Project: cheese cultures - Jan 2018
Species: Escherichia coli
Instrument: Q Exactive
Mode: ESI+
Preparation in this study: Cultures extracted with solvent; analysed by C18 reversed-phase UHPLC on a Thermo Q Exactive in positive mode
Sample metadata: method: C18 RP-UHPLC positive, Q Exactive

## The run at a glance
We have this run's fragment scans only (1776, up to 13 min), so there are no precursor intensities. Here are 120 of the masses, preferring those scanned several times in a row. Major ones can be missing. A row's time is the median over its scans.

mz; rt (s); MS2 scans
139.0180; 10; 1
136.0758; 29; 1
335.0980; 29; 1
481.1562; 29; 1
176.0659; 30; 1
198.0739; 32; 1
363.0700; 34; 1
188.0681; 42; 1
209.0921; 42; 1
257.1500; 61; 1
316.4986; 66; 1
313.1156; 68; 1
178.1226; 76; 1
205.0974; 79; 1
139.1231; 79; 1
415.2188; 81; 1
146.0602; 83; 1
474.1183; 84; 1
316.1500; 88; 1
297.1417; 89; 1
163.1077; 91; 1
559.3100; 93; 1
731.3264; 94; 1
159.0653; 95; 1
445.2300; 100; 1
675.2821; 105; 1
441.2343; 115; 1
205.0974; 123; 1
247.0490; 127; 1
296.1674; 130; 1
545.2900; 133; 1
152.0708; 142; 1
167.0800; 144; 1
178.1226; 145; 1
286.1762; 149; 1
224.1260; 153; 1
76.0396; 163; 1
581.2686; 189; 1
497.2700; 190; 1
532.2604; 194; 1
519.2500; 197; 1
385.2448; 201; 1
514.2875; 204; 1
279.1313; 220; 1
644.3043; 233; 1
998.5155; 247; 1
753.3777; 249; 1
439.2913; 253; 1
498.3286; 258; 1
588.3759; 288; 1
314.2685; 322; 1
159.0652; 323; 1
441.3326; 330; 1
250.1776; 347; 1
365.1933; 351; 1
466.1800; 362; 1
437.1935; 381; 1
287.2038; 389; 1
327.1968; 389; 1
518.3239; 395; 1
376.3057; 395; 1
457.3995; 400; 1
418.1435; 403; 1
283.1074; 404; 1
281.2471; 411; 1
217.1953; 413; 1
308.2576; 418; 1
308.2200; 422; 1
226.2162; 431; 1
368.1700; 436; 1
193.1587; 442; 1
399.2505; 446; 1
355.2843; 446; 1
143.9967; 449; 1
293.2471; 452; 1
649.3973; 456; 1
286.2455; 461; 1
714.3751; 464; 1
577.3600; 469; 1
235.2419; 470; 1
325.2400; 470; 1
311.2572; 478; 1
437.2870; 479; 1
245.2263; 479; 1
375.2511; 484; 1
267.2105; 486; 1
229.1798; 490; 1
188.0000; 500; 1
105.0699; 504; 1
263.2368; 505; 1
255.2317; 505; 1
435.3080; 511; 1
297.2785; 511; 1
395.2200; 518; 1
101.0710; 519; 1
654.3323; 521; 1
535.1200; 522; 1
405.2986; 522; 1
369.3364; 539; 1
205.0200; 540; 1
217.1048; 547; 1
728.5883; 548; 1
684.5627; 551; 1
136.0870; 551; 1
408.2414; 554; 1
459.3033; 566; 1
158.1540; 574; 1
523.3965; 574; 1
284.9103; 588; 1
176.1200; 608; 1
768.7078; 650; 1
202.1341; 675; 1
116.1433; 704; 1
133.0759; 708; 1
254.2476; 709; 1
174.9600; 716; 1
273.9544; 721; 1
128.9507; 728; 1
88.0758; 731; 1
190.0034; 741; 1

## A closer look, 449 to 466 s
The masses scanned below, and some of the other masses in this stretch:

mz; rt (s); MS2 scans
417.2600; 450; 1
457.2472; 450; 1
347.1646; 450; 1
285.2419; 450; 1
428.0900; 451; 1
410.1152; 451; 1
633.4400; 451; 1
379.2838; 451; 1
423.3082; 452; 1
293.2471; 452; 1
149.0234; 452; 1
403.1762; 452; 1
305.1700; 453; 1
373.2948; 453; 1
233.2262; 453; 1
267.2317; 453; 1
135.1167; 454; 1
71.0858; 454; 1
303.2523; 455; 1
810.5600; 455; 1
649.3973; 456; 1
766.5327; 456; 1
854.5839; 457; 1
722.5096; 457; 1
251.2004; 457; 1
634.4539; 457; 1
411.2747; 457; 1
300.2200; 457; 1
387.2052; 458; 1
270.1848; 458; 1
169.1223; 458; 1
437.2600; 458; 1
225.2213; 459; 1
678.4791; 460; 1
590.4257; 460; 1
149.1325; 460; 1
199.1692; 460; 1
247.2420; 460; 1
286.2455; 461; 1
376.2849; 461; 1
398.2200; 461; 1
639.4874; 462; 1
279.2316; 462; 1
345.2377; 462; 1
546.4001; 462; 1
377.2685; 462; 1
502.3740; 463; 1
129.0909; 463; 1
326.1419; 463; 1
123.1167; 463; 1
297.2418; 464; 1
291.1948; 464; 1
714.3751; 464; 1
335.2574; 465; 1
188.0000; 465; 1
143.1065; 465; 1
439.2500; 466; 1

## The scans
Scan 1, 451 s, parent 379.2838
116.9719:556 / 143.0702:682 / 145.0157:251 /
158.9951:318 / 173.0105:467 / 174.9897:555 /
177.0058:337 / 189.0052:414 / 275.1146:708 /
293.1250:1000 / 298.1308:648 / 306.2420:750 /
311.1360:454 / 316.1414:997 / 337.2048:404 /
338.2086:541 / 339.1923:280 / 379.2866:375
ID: Ion formula probably C23H39O4+. Much of the strong signal is not assigned to this ion.

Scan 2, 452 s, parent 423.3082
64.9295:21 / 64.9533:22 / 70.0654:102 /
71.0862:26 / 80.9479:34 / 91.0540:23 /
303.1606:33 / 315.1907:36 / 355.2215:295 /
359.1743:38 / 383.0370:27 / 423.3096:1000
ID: Small ions: 91.0540 C7H7+, 71.0862 C5H11+, 70.0654 C4H8N+.

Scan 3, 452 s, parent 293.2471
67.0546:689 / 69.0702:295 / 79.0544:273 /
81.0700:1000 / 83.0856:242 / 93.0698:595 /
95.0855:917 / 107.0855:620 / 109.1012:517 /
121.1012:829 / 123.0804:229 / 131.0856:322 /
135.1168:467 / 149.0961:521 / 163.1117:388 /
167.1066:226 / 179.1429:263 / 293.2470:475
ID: Tentatively the lipid FA 18:3 methyl ester (C19H32O2, [M+H]+). Confidence 0.81.
Peak assignments: 67.0546 C5H7+; 69.0702 C5H9+; 79.0544 C6H7+; 81.0700 C6H9+; 83.0856 C6H11+; 93.0698 C7H9+; 95.0855 C7H11+; 107.0855 C8H11+; 109.1012 C8H13+; 121.1012 C9H13+; 123.0804 C8H11O+; 131.0856 C10H11+; 135.1168 C10H15+; 149.0961 C10H13O+; 163.1117 C11H15O+; 167.1066 C10H15O2+; 179.1429 C12H19O+; 293.2470 precursor

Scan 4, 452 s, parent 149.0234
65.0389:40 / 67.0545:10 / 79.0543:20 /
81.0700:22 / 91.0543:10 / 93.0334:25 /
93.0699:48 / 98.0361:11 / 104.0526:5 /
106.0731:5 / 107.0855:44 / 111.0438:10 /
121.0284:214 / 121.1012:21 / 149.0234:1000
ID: The ion is C8H5O3+. Confidence 1.00.
Peak assignments: 65.0389 C5H5+ (loss of C3O3); 93.0334 C6H5O+ (loss of C2O2); 121.0284 C7H5O2+ (loss of CO); 149.0234 precursor

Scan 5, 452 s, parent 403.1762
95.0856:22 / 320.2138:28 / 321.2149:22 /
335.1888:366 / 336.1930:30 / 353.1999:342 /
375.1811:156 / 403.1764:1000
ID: Losses from the precursor: CO to 375.1811. Small ions: 95.0856 C7H11+.

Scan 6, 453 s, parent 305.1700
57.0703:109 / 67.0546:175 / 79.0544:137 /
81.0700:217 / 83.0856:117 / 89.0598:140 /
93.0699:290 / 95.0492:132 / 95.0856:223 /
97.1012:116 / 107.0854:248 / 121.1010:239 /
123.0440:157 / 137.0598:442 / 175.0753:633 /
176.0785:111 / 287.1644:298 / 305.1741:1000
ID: Small ions: 121.1010 C9H13+, 107.0854 C8H11+, 97.1012 C7H13+, 95.0856 C7H11+, 95.0492 C6H7O+, 93.0699 C7H9+, 89.0598 C4H9O2+, 83.0856 C6H11+, 81.0700 C6H9+, 79.0544 C6H7+, 67.0546 C5H7+, 57.0703 C4H9+.

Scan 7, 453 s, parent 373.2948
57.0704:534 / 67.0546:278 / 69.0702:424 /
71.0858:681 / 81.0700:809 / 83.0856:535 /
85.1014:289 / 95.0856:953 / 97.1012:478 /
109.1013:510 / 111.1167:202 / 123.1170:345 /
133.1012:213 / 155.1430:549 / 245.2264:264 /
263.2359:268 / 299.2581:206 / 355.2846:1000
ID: Lipid MG 18:1;O (C21H40O5, [M+H]+); chains and positions are not fixed. Confidence 0.91.
Peak assignments: 57.0704 C4H9+; 67.0546 C5H7+; 69.0702 C5H9+; 71.0858 C5H11+; 81.0700 C6H9+; 83.0856 C6H11+; 85.1014 C6H13+; 95.0856 C7H11+; 97.1012 C7H13+; 109.1013 C8H13+; 111.1167 C8H15+; 123.1170 C9H15+; 133.1012 C10H13+; 155.1430 C10H19O+; 245.2264 C18H29+; 263.2359 C18H31O+; 299.2581 C18H35O3+ (loss of C3H6O2); 355.2846 C21H39O4+ (loss of H2O)

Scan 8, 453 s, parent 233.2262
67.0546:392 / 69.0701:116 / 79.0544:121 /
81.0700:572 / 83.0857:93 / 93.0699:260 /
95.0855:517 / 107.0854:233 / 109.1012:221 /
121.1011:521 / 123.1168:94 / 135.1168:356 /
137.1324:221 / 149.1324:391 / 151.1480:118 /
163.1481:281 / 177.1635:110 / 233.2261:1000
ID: The ion is C17H29+. Confidence 1.00.
Peak assignments: 67.0546 C5H7+; 69.0701 C5H9+; 79.0544 C6H7+; 81.0700 C6H9+; 83.0857 C6H11+; 93.0699 C7H9+; 95.0855 C7H11+; 107.0854 C8H11+; 109.1012 C8H13+; 121.1011 C9H13+; 123.1168 C9H15+; 135.1168 C10H15+ (loss of C7H14); 137.1324 C10H17+ (loss of C7H12); 149.1324 C11H17+ (loss of C6H12); 151.1480 C11H19+ (loss of C6H10); 163.1481 C12H19+ (loss of C5H10); 177.1635 C13H21+ (loss of C4H8); 233.2261 precursor

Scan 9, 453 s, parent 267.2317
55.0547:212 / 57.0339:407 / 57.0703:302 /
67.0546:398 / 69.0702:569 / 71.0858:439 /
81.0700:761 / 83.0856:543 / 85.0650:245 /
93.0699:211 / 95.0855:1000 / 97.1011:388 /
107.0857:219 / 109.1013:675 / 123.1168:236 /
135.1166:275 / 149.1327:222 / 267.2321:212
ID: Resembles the [M+H]+ spectrum of FA 18:1 (m/z 283.2632); the precursor differs by -CH4. Likely C17H30O2, observed as [M+H]+. The formula is firmer than the structure.
Peak assignments: 55.0547 C4H7+; 57.0339 C3H5O+; 57.0703 C4H9+; 67.0546 C5H7+; 69.0702 C5H9+; 71.0858 C5H11+; 81.0700 C6H9+; 83.0856 C6H11+; 85.0650 C5H9O+; 93.0699 C7H9+; 95.0855 C7H11+; 97.1011 C7H13+; 107.0857 C8H11+; 109.1013 C8H13+; 123.1168 C9H15+; 135.1166 C10H15+; 149.1327 C11H17+; 267.2321 precursor

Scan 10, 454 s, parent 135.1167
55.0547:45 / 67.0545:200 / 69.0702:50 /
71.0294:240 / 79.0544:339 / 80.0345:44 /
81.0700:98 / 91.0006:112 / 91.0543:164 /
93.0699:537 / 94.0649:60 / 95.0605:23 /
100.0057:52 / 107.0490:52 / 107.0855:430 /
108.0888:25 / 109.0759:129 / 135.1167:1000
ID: The ion is C10H15+. May be an in-source fragment. Confidence 0.99.
Peak assignments: 55.0547 C4H7+ (loss of C6H8); 67.0545 C5H7+ (loss of C5H8); 69.0702 C5H9+ (loss of C5H6); 79.0544 C6H7+ (loss of C4H8); 81.0700 C6H9+ (loss of C4H6); 91.0543 C7H7+ (loss of C3H8); 93.0699 C7H9+ (loss of C3H6); 107.0855 C8H11+ (loss of C2H4); 135.1167 precursor

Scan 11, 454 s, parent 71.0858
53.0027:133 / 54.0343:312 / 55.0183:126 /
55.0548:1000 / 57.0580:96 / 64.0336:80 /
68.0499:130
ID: The ion is C5H11+. May be an in-source fragment. Confidence 0.98.
Peak assignments: 55.0548 C4H7+ (loss of CH4)

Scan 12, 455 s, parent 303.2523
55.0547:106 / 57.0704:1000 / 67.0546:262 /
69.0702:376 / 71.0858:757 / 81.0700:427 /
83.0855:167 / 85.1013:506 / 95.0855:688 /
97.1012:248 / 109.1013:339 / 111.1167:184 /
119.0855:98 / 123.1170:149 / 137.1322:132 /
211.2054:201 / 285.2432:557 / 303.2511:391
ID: Ion C17H35O4+, likely [M+H]+ of C17H34O4; structure open. Confidence 1.00. Class: Glycerolipids.
Peak assignments: 55.0547 C4H7+; 57.0704 C4H9+; 67.0546 C5H7+; 69.0702 C5H9+; 71.0858 C5H11+; 81.0700 C6H9+; 83.0855 C6H11+; 85.1013 C6H13+; 95.0855 C7H11+; 97.1012 C7H13+; 109.1013 C8H13+; 111.1167 C8H15+; 119.0855 C9H11+; 123.1170 C9H15+; 137.1322 C10H17+; 211.2054 C14H27O+ (loss of C3H8O3); 285.2432 C17H33O3+ (loss of H2O); 303.2511 precursor

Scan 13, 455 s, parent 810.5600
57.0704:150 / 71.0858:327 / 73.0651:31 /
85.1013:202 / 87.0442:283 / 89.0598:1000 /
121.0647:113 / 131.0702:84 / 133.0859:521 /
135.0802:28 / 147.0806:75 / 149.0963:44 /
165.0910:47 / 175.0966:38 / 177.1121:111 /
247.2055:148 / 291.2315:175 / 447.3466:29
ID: [M+NH4]+ of C41H76O14; a weak lead is CCCCCCCCCc1ccc(OCCOCCOCCOCCOCCOCCOCCOCCOCCOCCOCCOCCOCCO)cc1 or something close to it. Confidence 0.52.
Peak assignments: 57.0704 C4H9+; 71.0858 C5H11+; 85.1013 C6H13+; 87.0442 C4H7O2+; 89.0598 C4H9O2+; 121.0647 C8H9O+; 131.0702 C6H11O3+; 133.0859 C6H13O3+; 147.0806 C10H11O+; 149.0963 C10H13O+; 165.0910 C10H13O2+; 177.1121 C8H17O4+; 247.2055 C17H27O+; 291.2315 C19H31O2+
Ranked candidates for C41H76O14 [M+NH4]+: CCCCCCCCCc1ccc(OCCOCCOCCOCCOCCOCCOCCOCCOCCOCCOCCOCCOCCO)cc1 (23%); CCCCCCC(C)(C)c1ccc(OCCOCCOCCOCCOCCOCCOCCOCCOCCOCCOCCOCCOCCO)cc1 (5%); CCC(C)CCC(CC)c1ccc(OCCOCCOCCOCCOCCOCCOCCOCCOCCOCCOCCOCCOCCO)cc1 (5%); CCCCCC(C)(CC)c1ccc(OCCOCCOCCOCCOCCOCCOCCOCCOCCOCCOCCOCCOCCO)cc1 (3%); none of these (64%)

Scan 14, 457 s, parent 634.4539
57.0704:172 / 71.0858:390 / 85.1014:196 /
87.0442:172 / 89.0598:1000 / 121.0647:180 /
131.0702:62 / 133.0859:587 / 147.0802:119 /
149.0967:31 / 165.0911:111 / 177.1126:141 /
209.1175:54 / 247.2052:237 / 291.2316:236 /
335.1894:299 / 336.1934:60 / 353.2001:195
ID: The ion is C33H64NO10+. Confidence 1.00.
Peak assignments: 57.0704 C4H9+; 71.0858 C5H11+; 85.1014 C6H13+; 87.0442 C4H7O2+; 89.0598 C4H9O2+; 121.0647 C8H9O+; 131.0702 C6H11O3+; 133.0859 C6H13O3+; 147.0802 C10H11O+; 165.0911 C10H13O2+; 177.1126 C8H17O4+; 209.1175 C12H17O3+; 247.2052 C17H27O+; 291.2316 C19H31O2+; 335.1894 C22H25NO2+•

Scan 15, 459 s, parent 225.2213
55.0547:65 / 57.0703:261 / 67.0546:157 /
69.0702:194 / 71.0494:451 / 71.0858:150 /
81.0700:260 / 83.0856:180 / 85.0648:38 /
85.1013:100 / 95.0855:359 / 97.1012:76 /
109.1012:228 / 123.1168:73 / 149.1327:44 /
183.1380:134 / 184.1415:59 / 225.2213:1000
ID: The ion is C15H29O+. Confidence 1.00.
Peak assignments: 55.0547 C4H7+; 57.0703 C4H9+; 67.0546 C5H7+; 69.0702 C5H9+; 71.0494 C4H7O+; 71.0858 C5H11+; 81.0700 C6H9+; 83.0856 C6H11+; 85.0648 C5H9O+; 85.1013 C6H13+; 95.0855 C7H11+; 97.1012 C7H13+; 109.1012 C8H13+; 123.1168 C9H15+; 225.2213 precursor
Ranked candidates: pentadec-2-en-4-one, CC=CC(=O)CCCCCCCCCCC as [M+H]+ (8%); 2-hydroxypentadecan-4-one, CCCCCCCCCCCC(=O)CC(C)O as [M+H-H2O]+ (4%); 1-hydroxypentadecan-4-one, CCCCCCCCCCCC(=O)CCCO as [M+H-H2O]+ (3%); pentadec-3-en-2-one, CCCCCCCCCCCC=CC(C)=O as [M+H]+ (3%); none of these (82%)

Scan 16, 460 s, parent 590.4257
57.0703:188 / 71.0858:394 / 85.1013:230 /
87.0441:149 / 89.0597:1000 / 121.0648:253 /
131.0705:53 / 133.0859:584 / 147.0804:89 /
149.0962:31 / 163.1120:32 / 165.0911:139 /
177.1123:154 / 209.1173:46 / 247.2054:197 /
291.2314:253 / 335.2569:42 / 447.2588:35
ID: [M+NH4]+ of C31H56O9; a weak lead is CCCCCCCCCc1ccc(OCCOCCOCCOCCOCCOCCOCCOCCO)cc1 or something close to it. Confidence 0.52.
Peak assignments: 57.0703 C4H9+; 71.0858 C5H11+; 85.1013 C6H13+; 87.0441 C4H7O2+; 121.0648 C8H9O+; 131.0705 C6H11O3+; 147.0804 C10H11O+; 165.0911 C10H13O2+; 209.1173 C12H17O3+; 247.2054 C17H27O+; 291.2314 C19H31O2+
Ranked candidates for C31H56O9 [M+NH4]+: CCCCCCCCCc1ccc(OCCOCCOCCOCCOCCOCCOCCOCCO)cc1 (30%); CCCCCCC(C)(C)c1ccc(OCCOCCOCCOCCOCCOCCOCCOCCO)cc1 (20%); none of these (50%)

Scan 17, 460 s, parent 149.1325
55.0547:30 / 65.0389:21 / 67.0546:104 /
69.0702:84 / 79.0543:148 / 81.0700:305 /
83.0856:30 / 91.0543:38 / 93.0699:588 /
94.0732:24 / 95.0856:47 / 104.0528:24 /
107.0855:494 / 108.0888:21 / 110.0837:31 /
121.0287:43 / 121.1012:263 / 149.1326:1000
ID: The ion is C11H17+. Confidence 1.00.
Peak assignments: 55.0547 C4H7+ (loss of C7H10); 67.0546 C5H7+ (loss of C6H10); 69.0702 C5H9+ (loss of C6H8); 79.0543 C6H7+ (loss of C5H10); 81.0700 C6H9+ (loss of C5H8); 83.0856 C6H11+ (loss of C5H6); 91.0543 C7H7+ (loss of C4H10); 93.0699 C7H9+ (loss of C4H8); 95.0856 C7H11+ (loss of C4H6); 107.0855 C8H11+ (loss of C3H6); 121.1012 C9H13+ (loss of C2H4); 149.1326 precursor

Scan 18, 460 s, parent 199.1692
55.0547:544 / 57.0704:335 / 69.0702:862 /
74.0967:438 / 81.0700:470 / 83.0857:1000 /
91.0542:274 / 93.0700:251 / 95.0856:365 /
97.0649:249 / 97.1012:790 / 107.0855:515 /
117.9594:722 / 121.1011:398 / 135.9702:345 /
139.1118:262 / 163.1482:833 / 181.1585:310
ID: [M+H]+ of C12H22O2; a weak lead is 5-Dodecanolide, CCCCCCCC1CCCC(=O)O1 or something close to it. Confidence 0.68.
Peak assignments: 55.0547 C4H7+; 57.0704 C4H9+; 69.0702 C5H9+; 81.0700 C6H9+; 83.0857 C6H11+; 91.0542 C7H7+; 93.0700 C7H9+; 95.0856 C7H11+; 97.0649 C6H9O+; 97.1012 C7H13+; 107.0855 C8H11+; 121.1011 C9H13+; 139.1118 C9H15O+ (loss of C3H8O); 163.1482 C12H19+ (loss of 2 H2O); 181.1585 C12H21O+ (loss of H2O)
Ranked candidates for C12H22O2 [M+H]+: 5-Dodecanolide, CCCCCCCC1CCCC(=O)O1 (14%); gamma-Dodecalactone, CCCCCCCCC1CCC(=O)O1 (8%); 5-heptyl-3-methyloxolan-2-one, CCCCCCCC1CC(C)C(=O)O1 (5%); 7-Hexyloxepan-2-one, CCCCCCC1CCCCC(=O)O1 (5%); none of these (68%)

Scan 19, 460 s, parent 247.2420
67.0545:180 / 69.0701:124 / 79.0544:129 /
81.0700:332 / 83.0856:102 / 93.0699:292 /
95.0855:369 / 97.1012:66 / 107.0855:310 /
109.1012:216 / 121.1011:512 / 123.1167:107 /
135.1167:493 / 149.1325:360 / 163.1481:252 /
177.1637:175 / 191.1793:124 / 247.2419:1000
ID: The ion is C18H31+. Confidence 1.00.
Peak assignments: 67.0545 C5H7+; 69.0701 C5H9+; 79.0544 C6H7+; 81.0700 C6H9+; 83.0856 C6H11+; 93.0699 C7H9+; 95.0855 C7H11+; 97.1012 C7H13+; 107.0855 C8H11+; 109.1012 C8H13+; 121.1011 C9H13+; 123.1167 C9H15+; 135.1167 C10H15+; 149.1325 C11H17+ (loss of C7H14); 163.1481 C12H19+ (loss of C6H12); 177.1637 C13H21+ (loss of C5H10); 191.1793 C14H23+ (loss of C4H8); 247.2419 precursor

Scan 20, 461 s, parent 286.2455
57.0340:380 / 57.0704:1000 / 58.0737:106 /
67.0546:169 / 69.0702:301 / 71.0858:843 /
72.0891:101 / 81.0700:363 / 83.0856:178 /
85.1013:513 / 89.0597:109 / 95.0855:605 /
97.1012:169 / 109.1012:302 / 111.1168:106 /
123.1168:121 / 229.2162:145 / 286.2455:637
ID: Ion formula probably C17H33O3+. The selected precursor is its M+1 isotope peak. Confidence 0.87.

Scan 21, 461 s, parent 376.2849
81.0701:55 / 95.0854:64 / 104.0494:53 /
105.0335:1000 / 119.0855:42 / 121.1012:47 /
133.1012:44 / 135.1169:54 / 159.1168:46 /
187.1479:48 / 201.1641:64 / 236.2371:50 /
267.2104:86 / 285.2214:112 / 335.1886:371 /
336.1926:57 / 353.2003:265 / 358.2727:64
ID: The ion is C23H38NO3+. Confidence 0.93.
Peak assignments: 81.0701 C6H9+; 95.0854 C7H11+; 104.0494 C7H6N+; 105.0335 C7H5O+; 119.0855 C9H11+; 121.1012 C9H13+; 133.1012 C10H13+; 135.1169 C10H15+; 159.1168 C12H15+; 187.1479 C14H19+; 201.1641 C15H21+; 236.2371 C16H30N+; 267.2104 C20H27+; 285.2214 C20H29O+ (loss of C3H9NO2); 358.2727 C23H36NO2+ (loss of H2O)

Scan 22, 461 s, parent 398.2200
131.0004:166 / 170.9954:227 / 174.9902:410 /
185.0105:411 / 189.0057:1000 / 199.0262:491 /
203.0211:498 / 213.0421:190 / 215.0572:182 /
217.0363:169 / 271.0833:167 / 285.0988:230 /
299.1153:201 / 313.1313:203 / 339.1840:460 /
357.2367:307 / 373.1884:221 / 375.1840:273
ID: Not annotated.

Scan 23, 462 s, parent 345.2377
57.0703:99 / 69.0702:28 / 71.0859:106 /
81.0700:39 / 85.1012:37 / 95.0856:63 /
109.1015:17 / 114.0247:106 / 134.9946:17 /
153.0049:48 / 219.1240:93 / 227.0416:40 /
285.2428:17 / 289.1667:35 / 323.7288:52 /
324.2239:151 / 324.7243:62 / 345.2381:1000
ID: Small ions: 109.1015 C8H13+, 95.0856 C7H11+, 85.1012 C6H13+, 81.0700 C6H9+, 71.0859 C5H11+, 69.0702 C5H9+, 57.0703 C4H9+.

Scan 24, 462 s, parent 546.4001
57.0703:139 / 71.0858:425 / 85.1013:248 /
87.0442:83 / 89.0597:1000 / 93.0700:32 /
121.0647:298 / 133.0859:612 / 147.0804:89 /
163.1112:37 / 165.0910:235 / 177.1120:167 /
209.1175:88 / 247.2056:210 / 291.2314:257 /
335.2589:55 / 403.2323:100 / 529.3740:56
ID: [M+NH4]+ of C29H52O8; a weak lead is CCCCCCCCCc1ccc(OCCOCCOCCOCCOCCOCCOCCO)cc1 or something close to it. Confidence 0.52.
Peak assignments: 57.0703 C4H9+; 71.0858 C5H11+; 85.1013 C6H13+; 87.0442 C4H7O2+; 121.0647 C8H9O+; 147.0804 C10H11O+; 165.0910 C10H13O2+; 209.1175 C12H17O3+; 247.2056 C17H27O+; 291.2314 C19H31O2+; 403.2323 C20H35O8+; 529.3740 C29H53O8+ (loss of NH3)
Ranked candidates for C29H52O8 [M+NH4]+: CCCCCCCCCc1ccc(OCCOCCOCCOCCOCCOCCOCCO)cc1 (22%); CCCCCCC(C)(C)c1ccc(OCCOCCOCCOCCOCCOCCOCCO)cc1 (18%); none of these (60%)

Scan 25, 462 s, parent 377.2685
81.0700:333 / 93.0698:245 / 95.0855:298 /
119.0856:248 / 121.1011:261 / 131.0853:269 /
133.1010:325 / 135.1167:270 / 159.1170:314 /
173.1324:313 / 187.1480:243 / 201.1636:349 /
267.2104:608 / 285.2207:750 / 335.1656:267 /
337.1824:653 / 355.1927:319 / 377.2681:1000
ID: Likely the lipid MG 20:5 (C23H36O4, [M+H]+). Confidence 0.79.
Peak assignments: 81.0700 C6H9+; 93.0698 C7H9+; 95.0855 C7H11+; 119.0856 C9H11+; 121.1011 C9H13+; 131.0853 C10H11+; 133.1010 C10H13+; 135.1167 C10H15+; 159.1170 C12H15+; 173.1324 C13H17+; 187.1480 C14H19+; 201.1636 C15H21+; 267.2104 C20H27+; 285.2207 C20H29O+ (loss of C3H8O3); 377.2681 precursor

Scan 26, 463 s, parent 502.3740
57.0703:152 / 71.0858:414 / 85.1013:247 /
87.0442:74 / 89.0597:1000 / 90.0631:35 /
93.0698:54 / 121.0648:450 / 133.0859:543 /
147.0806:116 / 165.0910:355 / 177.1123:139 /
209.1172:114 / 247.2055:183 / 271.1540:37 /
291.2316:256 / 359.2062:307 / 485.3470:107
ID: The ion is C27H52NO7+. Confidence 1.00. Class: Benzene and substituted derivatives.
Peak assignments: 57.0703 C4H9+; 71.0858 C5H11+; 85.1013 C6H13+; 87.0442 C4H7O2+; 93.0698 C7H9+; 121.0648 C8H9O+; 147.0806 C10H11O+; 165.0910 C10H13O2+; 209.1172 C12H17O3+; 247.2055 C17H27O+; 359.2062 C18H31O7+; 485.3470 C27H49O7+ (loss of NH3)

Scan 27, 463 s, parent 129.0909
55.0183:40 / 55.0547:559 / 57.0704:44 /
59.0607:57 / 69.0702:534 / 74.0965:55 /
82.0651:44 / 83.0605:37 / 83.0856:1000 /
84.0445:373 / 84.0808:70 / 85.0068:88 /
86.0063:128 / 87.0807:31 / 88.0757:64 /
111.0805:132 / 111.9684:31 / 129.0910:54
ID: Ion C7H13O2+, likely [M+H]+ of C7H12O2; structure open. Confidence 0.90.
Peak assignments: 55.0183 C3H3O+ (loss of C4H10O); 55.0547 C4H7+ (loss of C3H6O2); 57.0704 C4H9+ (loss of C3H4O2); 69.0702 C5H9+ (loss of C2H4O2); 83.0856 C6H11+ (loss of CH2O2); 111.0805 C7H11O+ (loss of H2O); 129.0910 precursor
Ranked candidates for C7H12O2 [M+H]+: 5-propyloxolan-2-one, CCCC1CCC(=O)O1 (9%); CCC1CCCC(=O)O1 (3%); none of these (88%)

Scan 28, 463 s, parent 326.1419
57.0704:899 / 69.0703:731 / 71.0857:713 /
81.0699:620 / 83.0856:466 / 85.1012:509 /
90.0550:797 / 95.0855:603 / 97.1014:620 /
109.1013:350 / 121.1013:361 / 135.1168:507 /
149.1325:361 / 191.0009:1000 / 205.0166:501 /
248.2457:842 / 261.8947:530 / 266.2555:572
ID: Small ions: 149.1325 C11H17+, 135.1168 C10H15+, 121.1013 C9H13+, 109.1013 C8H13+, 97.1014 C7H13+, 95.0855 C7H11+, 90.0550 C3H8NO2+, 85.1012 C6H13+, 83.0856 C6H11+, 81.0699 C6H9+, 71.0857 C5H11+, 69.0703 C5H9+, 57.0704 C4H9+.

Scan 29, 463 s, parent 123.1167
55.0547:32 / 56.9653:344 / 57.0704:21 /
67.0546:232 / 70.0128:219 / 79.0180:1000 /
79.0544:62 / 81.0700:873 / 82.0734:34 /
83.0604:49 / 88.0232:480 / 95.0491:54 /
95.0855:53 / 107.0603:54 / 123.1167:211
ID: Ion formula probably C9H15+. Much of the strong signal is not assigned to this ion.

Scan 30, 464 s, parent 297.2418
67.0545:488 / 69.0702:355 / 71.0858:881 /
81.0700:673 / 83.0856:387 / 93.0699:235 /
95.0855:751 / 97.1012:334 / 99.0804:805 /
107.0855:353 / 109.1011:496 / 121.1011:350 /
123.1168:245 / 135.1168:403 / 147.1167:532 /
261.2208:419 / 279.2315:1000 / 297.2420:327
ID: The ion is C18H33O3+. Confidence 1.00.
Peak assignments: 67.0545 C5H7+; 69.0702 C5H9+; 71.0858 C5H11+; 81.0700 C6H9+; 83.0856 C6H11+; 93.0699 C7H9+; 95.0855 C7H11+; 97.1012 C7H13+; 99.0804 C6H11O+; 107.0855 C8H11+; 109.1011 C8H13+; 121.1011 C9H13+; 123.1168 C9H15+; 135.1168 C10H15+; 147.1167 C11H15+; 261.2208 C18H29O+ (loss of 2 H2O); 279.2315 C18H31O2+ (loss of H2O); 297.2420 precursor

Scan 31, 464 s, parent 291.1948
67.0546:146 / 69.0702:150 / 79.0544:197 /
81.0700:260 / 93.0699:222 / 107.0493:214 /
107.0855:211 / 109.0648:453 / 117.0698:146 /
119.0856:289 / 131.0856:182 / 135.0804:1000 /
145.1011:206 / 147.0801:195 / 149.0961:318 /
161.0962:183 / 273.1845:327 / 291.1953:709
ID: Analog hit: FA 18:4;O | [M+H]+ | delta -2.0157 | -H2. Likely C18H26O3, observed as [M+H]+. Treat the relationship as a lead only.
Peak assignments: 67.0546 C5H7+; 69.0702 C5H9+; 79.0544 C6H7+; 81.0700 C6H9+; 93.0699 C7H9+; 107.0493 C7H7O+; 107.0855 C8H11+; 109.0648 C7H9O+; 117.0698 C9H9+; 119.0856 C9H11+; 131.0856 C10H11+; 135.0804 C9H11O+; 145.1011 C11H13+; 147.0801 C10H11O+; 149.0961 C10H13O+; 161.0962 C11H13O+; 273.1845 C18H25O2+ (loss of H2O); 291.1953 precursor

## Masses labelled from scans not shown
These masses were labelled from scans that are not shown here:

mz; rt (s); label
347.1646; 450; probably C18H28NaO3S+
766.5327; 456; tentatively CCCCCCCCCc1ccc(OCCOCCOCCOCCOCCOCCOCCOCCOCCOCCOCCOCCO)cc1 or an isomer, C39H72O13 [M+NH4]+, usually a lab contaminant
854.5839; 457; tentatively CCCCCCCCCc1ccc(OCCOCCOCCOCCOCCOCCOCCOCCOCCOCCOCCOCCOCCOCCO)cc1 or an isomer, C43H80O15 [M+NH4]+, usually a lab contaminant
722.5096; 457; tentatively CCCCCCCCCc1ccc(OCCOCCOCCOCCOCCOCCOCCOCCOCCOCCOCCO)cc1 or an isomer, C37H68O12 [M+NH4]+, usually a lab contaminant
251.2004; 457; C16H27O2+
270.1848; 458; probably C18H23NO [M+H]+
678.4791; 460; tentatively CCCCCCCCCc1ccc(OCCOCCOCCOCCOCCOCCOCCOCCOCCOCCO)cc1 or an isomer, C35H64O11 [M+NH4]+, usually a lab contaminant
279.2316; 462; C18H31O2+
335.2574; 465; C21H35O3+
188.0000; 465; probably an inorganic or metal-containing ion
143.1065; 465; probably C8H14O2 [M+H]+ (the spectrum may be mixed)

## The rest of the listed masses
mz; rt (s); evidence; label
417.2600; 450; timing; probably [M+2Na-H]+ of the molecule that gives 373.2948 (MG 18:1;O)
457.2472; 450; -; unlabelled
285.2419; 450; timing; probably [M+H-H2O]+ of the molecule that gives 303.2523 (C17H34O4)
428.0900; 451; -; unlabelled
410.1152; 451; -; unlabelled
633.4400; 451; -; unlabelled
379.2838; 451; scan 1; tentatively C23H39O4+ (the spectrum may be mixed)
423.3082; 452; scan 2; unlabelled
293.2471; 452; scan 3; tentatively FA 18:3 methyl ester, C19H32O2 [M+H]+
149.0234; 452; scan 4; C8H5O3+
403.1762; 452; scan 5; unlabelled
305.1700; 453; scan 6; unlabelled
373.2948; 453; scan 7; MG 18:1;O, C21H40O5 [M+H]+
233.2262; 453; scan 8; C17H29+
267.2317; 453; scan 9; probably C17H30O2 [M+H]+
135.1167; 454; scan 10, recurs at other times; C10H15+ (perhaps background, or a peak's tail)
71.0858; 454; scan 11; probably C5H11+
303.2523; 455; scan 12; probably C17H34O4 [M+H]+
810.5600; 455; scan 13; tentatively CCCCCCCCCc1ccc(OCCOCCOCCOCCOCCOCCOCCOCCOCCOCCOCCOCCOCCO)cc1 or an isomer, C41H76O14 [M+NH4]+, usually a lab contaminant
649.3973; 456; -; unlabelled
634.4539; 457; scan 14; C33H64NO10+, in a PEG-type series, so probably a contaminant
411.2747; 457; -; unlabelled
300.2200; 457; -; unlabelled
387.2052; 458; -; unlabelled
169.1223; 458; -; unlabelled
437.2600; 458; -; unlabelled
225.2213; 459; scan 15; C15H29O+
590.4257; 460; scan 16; tentatively CCCCCCCCCc1ccc(OCCOCCOCCOCCOCCOCCOCCOCCO)cc1 or an isomer, C31H56O9 [M+NH4]+, usually a lab contaminant
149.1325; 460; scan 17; C11H17+
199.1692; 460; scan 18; tentatively 5-Dodecanolide or an isomer, C12H22O2 [M+H]+
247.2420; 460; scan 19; C18H31+
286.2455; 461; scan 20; perhaps an isotope peak of C17H33O3+
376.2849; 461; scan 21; C23H38NO3+
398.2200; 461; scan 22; unlabelled
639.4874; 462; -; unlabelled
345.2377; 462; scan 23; unlabelled
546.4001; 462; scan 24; tentatively CCCCCCCCCc1ccc(OCCOCCOCCOCCOCCOCCOCCO)cc1 or an isomer, C29H52O8 [M+NH4]+, usually a lab contaminant
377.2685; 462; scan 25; likely MG 20:5, C23H36O4 [M+H]+
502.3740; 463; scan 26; C27H52NO7+, in a PEG-type series, so probably a contaminant
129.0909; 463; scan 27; probably C7H12O2 [M+H]+
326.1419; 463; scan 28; unlabelled
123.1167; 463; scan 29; tentatively C9H15+ (the spectrum may be mixed)
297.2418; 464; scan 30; C18H33O3+
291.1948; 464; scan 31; probably C18H26O3 [M+H]+
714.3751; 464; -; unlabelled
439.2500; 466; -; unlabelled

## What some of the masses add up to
- At 453 s, 2 masses probably come from one molecule, MG 18:1;O (C21H40O5): 373.2948 [M+H]+ and 417.2600 [M+2Na-H]+.
- At 455 s, 2 masses probably come from one molecule, C17H34O4: 303.2523 [M+H]+ and 285.2419 [M+H-H2O]+.